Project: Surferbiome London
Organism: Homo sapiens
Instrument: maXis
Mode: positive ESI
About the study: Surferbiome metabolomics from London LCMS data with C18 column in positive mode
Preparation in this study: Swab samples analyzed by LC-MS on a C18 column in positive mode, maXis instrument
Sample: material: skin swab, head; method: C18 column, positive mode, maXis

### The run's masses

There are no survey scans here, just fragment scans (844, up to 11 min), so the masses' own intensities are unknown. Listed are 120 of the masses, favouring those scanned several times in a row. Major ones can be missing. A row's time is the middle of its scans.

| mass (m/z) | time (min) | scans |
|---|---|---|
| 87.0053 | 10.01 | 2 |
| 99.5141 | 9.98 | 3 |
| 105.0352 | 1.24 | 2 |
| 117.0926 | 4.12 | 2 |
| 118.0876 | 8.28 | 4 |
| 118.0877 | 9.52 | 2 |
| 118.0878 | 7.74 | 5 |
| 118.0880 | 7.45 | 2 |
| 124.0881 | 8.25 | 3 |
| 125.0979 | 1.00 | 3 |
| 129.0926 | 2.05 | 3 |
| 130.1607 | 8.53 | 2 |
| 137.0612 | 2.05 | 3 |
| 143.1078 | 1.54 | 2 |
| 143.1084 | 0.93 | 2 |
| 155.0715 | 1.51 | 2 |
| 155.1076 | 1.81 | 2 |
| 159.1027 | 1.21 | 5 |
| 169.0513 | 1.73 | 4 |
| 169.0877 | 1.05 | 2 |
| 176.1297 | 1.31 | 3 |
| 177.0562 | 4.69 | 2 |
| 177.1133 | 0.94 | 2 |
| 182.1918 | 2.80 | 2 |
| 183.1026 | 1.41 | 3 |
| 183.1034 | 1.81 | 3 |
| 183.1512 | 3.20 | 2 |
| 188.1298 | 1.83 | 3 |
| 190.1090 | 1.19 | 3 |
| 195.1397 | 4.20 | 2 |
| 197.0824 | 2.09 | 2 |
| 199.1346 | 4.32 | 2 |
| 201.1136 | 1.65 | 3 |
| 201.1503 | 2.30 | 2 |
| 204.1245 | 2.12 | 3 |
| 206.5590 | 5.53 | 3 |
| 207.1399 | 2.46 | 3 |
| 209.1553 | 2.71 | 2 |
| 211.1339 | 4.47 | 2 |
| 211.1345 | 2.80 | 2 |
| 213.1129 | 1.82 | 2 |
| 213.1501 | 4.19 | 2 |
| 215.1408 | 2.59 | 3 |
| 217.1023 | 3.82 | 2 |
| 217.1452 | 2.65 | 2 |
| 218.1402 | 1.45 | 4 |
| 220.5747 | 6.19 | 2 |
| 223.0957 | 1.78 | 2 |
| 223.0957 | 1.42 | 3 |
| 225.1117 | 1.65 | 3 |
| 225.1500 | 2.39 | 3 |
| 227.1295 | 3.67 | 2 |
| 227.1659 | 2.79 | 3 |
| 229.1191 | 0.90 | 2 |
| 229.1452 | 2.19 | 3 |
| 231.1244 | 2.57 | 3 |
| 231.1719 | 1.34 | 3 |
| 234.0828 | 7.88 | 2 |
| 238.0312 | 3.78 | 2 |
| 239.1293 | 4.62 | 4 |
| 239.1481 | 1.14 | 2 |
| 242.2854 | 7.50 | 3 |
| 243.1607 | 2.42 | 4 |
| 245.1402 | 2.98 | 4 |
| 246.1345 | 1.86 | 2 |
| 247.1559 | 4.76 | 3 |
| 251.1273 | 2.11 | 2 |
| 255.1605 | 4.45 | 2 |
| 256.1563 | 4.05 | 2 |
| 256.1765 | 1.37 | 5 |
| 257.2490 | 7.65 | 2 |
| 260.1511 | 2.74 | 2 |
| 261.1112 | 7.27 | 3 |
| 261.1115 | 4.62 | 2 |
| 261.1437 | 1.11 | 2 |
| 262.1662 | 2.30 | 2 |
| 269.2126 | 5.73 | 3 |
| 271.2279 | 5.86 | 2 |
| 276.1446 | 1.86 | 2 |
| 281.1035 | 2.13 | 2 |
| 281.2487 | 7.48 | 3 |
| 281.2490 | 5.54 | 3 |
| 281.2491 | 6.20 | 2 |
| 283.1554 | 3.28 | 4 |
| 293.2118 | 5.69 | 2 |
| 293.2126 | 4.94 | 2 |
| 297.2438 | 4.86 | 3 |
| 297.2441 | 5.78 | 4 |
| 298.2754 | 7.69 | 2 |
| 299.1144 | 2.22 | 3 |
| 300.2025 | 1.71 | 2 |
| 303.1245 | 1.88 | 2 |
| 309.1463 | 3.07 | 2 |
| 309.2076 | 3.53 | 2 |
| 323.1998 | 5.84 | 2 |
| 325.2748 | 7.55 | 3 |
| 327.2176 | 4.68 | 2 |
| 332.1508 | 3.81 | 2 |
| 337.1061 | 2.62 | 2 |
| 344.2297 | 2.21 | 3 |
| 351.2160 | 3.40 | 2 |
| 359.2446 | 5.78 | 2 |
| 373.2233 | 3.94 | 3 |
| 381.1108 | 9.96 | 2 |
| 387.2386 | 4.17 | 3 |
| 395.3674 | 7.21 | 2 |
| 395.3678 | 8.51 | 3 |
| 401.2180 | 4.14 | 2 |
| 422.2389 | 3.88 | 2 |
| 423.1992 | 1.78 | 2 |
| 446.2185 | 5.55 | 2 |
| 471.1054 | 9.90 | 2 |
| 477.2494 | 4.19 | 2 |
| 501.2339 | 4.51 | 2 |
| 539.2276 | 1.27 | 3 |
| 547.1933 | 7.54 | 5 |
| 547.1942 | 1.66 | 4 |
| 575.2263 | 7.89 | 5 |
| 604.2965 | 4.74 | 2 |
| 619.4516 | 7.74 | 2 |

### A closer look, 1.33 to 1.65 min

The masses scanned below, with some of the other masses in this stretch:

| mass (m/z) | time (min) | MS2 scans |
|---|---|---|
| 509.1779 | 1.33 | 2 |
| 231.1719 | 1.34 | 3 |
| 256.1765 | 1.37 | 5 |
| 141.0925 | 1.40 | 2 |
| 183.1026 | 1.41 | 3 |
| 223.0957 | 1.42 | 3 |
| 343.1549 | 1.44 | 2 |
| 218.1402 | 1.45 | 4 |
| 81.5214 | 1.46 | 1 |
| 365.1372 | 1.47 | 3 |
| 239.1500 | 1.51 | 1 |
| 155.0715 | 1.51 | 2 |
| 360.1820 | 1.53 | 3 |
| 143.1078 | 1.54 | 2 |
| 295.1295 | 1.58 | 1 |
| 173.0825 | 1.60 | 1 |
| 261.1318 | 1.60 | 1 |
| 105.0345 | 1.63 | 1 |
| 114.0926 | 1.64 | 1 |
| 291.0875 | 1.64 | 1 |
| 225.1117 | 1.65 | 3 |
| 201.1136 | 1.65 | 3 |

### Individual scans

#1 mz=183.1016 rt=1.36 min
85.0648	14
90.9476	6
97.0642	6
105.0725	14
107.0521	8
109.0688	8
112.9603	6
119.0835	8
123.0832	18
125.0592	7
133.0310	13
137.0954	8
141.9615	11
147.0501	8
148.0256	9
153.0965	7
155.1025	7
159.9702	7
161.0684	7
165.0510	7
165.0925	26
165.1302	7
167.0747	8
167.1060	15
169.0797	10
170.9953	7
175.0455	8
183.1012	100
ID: The ion is C10H15O3+.

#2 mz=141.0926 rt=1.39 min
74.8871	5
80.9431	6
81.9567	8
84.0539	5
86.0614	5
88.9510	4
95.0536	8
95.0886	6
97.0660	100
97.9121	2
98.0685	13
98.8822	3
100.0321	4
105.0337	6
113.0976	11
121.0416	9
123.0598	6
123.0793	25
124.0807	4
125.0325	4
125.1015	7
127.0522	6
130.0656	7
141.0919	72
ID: Precursor loses CO to 113.0976.

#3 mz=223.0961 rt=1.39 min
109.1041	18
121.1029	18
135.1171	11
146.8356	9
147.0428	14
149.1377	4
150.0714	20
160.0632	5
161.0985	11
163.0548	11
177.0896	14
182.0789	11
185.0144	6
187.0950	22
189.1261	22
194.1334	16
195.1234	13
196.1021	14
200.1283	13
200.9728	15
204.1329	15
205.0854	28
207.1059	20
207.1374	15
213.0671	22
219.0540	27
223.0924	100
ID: Precursor loses H2O to 205.0854, CH2O2 to 177.0896. Small ions: 135.1171 C10H15+.

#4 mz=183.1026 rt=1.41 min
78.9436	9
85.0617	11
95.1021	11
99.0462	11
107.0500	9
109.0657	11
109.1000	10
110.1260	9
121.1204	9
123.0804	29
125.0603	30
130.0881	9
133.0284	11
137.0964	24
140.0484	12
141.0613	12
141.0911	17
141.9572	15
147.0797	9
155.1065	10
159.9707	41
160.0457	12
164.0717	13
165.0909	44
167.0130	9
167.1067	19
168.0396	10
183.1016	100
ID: Ion formula probably C10H15O3+. May be an in-source fragment.

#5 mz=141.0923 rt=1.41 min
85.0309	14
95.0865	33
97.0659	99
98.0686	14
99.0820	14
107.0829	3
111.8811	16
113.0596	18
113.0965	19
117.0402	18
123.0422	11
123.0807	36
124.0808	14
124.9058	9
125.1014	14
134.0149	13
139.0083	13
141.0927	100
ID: Precursor loses H2O to 123.0807, CO to 113.0965, C2H4 to 113.0596, CH2O2 to 95.0865. Small ions: 123.0807 C8H11O+, 113.0965 C7H13O+, 113.0596 C6H9O2+.

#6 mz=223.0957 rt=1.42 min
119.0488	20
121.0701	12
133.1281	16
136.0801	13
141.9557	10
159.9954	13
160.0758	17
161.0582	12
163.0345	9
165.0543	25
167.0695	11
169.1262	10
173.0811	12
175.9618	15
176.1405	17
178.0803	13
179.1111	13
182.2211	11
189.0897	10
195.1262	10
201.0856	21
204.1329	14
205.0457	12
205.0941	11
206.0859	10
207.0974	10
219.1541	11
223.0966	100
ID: The ion is C12H15O4+. A better scan would help confirm this. Much of the strong signal is not assigned to this ion.

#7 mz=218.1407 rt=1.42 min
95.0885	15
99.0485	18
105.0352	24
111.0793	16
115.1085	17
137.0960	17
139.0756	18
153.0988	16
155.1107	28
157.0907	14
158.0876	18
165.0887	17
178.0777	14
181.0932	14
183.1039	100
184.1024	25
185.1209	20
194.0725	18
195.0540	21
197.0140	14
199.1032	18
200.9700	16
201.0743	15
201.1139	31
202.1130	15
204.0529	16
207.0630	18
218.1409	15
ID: Precursor loses NH3 to 201.1139.

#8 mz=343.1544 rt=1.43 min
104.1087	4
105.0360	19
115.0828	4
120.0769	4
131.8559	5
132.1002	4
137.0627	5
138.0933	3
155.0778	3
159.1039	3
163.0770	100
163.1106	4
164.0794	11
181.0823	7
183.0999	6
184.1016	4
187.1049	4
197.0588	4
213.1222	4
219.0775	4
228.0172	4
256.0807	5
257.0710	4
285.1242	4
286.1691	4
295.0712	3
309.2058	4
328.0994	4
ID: The ion is C20H23O5+. Much of the strong signal is not assigned to this ion.

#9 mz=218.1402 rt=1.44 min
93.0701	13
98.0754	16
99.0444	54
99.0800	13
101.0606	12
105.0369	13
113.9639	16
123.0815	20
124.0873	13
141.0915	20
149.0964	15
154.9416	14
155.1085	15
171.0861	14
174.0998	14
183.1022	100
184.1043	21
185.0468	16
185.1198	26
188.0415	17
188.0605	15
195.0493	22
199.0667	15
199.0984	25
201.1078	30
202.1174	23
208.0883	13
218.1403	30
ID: Ion formula probably C10H20NO4+. A better scan would help confirm this. Much of the strong signal is not assigned to this ion.

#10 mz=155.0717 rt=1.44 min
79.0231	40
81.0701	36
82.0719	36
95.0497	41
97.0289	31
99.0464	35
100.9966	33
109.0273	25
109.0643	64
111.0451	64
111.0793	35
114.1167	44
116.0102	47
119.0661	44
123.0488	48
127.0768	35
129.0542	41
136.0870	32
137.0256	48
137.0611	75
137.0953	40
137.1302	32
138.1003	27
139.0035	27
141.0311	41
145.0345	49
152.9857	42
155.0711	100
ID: Precursor loses H2O to 137.0611, CO to 127.0768, C2H4O2 to 95.0497, C2H2O3 to 81.0701. Small ions: 97.0289 C5H5O2+, 95.0497 C6H7O+, 81.0701 C6H9+.

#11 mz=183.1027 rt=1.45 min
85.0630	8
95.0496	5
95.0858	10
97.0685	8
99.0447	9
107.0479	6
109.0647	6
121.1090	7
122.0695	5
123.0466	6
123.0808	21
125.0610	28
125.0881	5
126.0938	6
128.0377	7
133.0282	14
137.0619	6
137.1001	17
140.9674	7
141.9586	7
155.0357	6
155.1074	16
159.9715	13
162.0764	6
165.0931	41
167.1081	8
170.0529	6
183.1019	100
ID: The ion is C10H15O3+. A better scan would help confirm this.

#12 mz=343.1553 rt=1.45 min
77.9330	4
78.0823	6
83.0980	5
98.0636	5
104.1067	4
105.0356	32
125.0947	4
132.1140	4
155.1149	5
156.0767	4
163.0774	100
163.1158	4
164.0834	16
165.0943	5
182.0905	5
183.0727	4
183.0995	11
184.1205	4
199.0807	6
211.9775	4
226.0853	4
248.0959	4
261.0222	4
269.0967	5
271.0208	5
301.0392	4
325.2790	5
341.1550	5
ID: The ion is C20H23O5+. Much of the strong signal is not assigned to this ion.

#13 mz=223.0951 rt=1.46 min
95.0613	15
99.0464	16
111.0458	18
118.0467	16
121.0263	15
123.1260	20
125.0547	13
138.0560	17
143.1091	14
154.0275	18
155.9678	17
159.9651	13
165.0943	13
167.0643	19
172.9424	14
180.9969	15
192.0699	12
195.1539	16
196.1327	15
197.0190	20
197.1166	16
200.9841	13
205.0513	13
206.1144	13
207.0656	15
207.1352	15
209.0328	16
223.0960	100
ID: Ion formula probably C12H15O4+. A better scan would help confirm this. Much of the strong signal is not assigned to this ion.

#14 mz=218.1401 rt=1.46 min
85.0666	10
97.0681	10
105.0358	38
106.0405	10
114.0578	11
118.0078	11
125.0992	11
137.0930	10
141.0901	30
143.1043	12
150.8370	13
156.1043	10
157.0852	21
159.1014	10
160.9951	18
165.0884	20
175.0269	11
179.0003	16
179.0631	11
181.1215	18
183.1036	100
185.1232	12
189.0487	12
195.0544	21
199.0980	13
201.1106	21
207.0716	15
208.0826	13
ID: Ion formula probably C10H20NO4+. A better scan would help confirm this. Much of the strong signal is not assigned to this ion.

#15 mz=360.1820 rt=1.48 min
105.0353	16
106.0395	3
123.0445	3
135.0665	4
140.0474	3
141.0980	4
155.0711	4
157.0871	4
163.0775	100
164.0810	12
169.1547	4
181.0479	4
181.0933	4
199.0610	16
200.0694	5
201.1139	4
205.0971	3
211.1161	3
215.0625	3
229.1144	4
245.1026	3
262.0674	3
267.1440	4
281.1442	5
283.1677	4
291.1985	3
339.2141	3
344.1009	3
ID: Ion formula probably C20H26NO5+. Much of the strong signal is not assigned to this ion.

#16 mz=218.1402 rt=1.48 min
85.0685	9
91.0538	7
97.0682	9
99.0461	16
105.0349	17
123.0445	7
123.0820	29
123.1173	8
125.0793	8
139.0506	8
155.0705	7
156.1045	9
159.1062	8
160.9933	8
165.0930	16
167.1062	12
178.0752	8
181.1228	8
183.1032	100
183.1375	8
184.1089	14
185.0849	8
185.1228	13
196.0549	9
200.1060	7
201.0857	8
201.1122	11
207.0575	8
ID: The ion is C10H20NO4+. A better scan would help confirm this.

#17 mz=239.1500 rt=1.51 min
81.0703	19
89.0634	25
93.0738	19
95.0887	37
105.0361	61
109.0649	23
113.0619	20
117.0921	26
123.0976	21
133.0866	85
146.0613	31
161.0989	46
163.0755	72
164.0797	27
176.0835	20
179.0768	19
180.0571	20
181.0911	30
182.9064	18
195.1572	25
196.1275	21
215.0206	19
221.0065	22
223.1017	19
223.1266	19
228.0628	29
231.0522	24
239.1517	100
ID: Unknown.

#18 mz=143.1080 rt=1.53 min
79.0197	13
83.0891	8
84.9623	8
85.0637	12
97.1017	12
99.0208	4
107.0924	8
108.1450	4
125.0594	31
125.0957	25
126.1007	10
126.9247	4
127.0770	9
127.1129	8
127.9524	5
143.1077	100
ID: Precursor loses H2O to 125.0957, CH2O2 to 97.1017. Small ions: 97.1017 C7H13+.

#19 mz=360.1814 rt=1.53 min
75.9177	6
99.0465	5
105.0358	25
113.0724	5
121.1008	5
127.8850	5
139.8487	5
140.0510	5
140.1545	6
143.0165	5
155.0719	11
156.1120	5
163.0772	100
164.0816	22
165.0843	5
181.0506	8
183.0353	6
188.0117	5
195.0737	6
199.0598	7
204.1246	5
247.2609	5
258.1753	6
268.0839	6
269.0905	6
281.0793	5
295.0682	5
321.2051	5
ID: Ion formula probably C20H26NO5+. Much of the strong signal is not assigned to this ion.

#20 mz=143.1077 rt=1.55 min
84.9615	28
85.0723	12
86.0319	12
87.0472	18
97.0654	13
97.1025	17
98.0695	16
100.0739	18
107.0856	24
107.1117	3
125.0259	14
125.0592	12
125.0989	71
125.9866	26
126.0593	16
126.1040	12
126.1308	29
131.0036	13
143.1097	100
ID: Precursor loses 2 H2O to 107.0856, CH2O2 to 97.1025, C2H6O to 97.0654. Small ions: 97.0654 C6H9O+.

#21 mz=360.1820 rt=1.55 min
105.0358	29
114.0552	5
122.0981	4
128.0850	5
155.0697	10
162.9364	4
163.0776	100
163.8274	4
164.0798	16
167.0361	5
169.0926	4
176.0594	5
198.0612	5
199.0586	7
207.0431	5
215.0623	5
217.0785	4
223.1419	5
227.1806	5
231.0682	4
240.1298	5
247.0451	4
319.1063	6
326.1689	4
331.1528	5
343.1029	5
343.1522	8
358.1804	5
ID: Ion formula probably C20H26NO5+. Much of the strong signal is not assigned to this ion.

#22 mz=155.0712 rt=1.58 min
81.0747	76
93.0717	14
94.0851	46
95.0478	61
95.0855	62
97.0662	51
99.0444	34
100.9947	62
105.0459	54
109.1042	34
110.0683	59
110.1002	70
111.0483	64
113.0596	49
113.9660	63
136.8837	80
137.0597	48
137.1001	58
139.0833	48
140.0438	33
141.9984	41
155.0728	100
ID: Precursor loses H2O to 137.0597, C2H2O to 113.0596. Small ions: 113.0596 C6H9O2+, 99.0444 C5H7O2+, 95.0855 C7H11+.

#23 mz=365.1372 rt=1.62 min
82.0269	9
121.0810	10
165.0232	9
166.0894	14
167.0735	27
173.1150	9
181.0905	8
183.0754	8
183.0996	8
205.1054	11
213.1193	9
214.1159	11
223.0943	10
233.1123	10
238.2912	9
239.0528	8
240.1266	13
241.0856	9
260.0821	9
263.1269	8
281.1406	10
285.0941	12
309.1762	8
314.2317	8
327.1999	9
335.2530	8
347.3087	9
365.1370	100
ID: Ion formula probably C20H22NaO5+. Another ion of the same compound would help confirm this.

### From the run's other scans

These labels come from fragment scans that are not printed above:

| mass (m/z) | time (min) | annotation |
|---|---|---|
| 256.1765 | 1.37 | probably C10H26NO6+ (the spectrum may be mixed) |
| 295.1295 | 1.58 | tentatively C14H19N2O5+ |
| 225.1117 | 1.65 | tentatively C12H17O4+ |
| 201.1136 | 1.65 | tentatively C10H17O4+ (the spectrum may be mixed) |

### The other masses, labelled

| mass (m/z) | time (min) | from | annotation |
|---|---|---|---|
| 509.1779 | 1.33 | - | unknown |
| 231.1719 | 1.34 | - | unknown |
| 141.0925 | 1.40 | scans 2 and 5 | unknown |
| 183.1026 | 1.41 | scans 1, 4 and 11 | probably C10H15O3+ |
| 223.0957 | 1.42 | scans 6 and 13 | probably C12H15O4+ (the spectrum may be mixed) |
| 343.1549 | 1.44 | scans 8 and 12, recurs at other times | probably C20H23O5+ (the spectrum may be mixed) (perhaps background, or a peak's tail) |
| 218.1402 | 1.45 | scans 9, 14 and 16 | tentatively C10H20NO4+ (the spectrum may be mixed) |
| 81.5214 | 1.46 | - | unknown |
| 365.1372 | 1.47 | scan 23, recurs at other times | tentatively C20H22NaO5+ (perhaps background, or a peak's tail) |
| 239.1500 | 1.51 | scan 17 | unknown |
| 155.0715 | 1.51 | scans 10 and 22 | unknown |
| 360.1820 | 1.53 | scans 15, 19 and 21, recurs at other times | tentatively C20H26NO5+ (the spectrum may be mixed) (perhaps background, or a peak's tail) |
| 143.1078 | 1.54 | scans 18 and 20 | unknown |
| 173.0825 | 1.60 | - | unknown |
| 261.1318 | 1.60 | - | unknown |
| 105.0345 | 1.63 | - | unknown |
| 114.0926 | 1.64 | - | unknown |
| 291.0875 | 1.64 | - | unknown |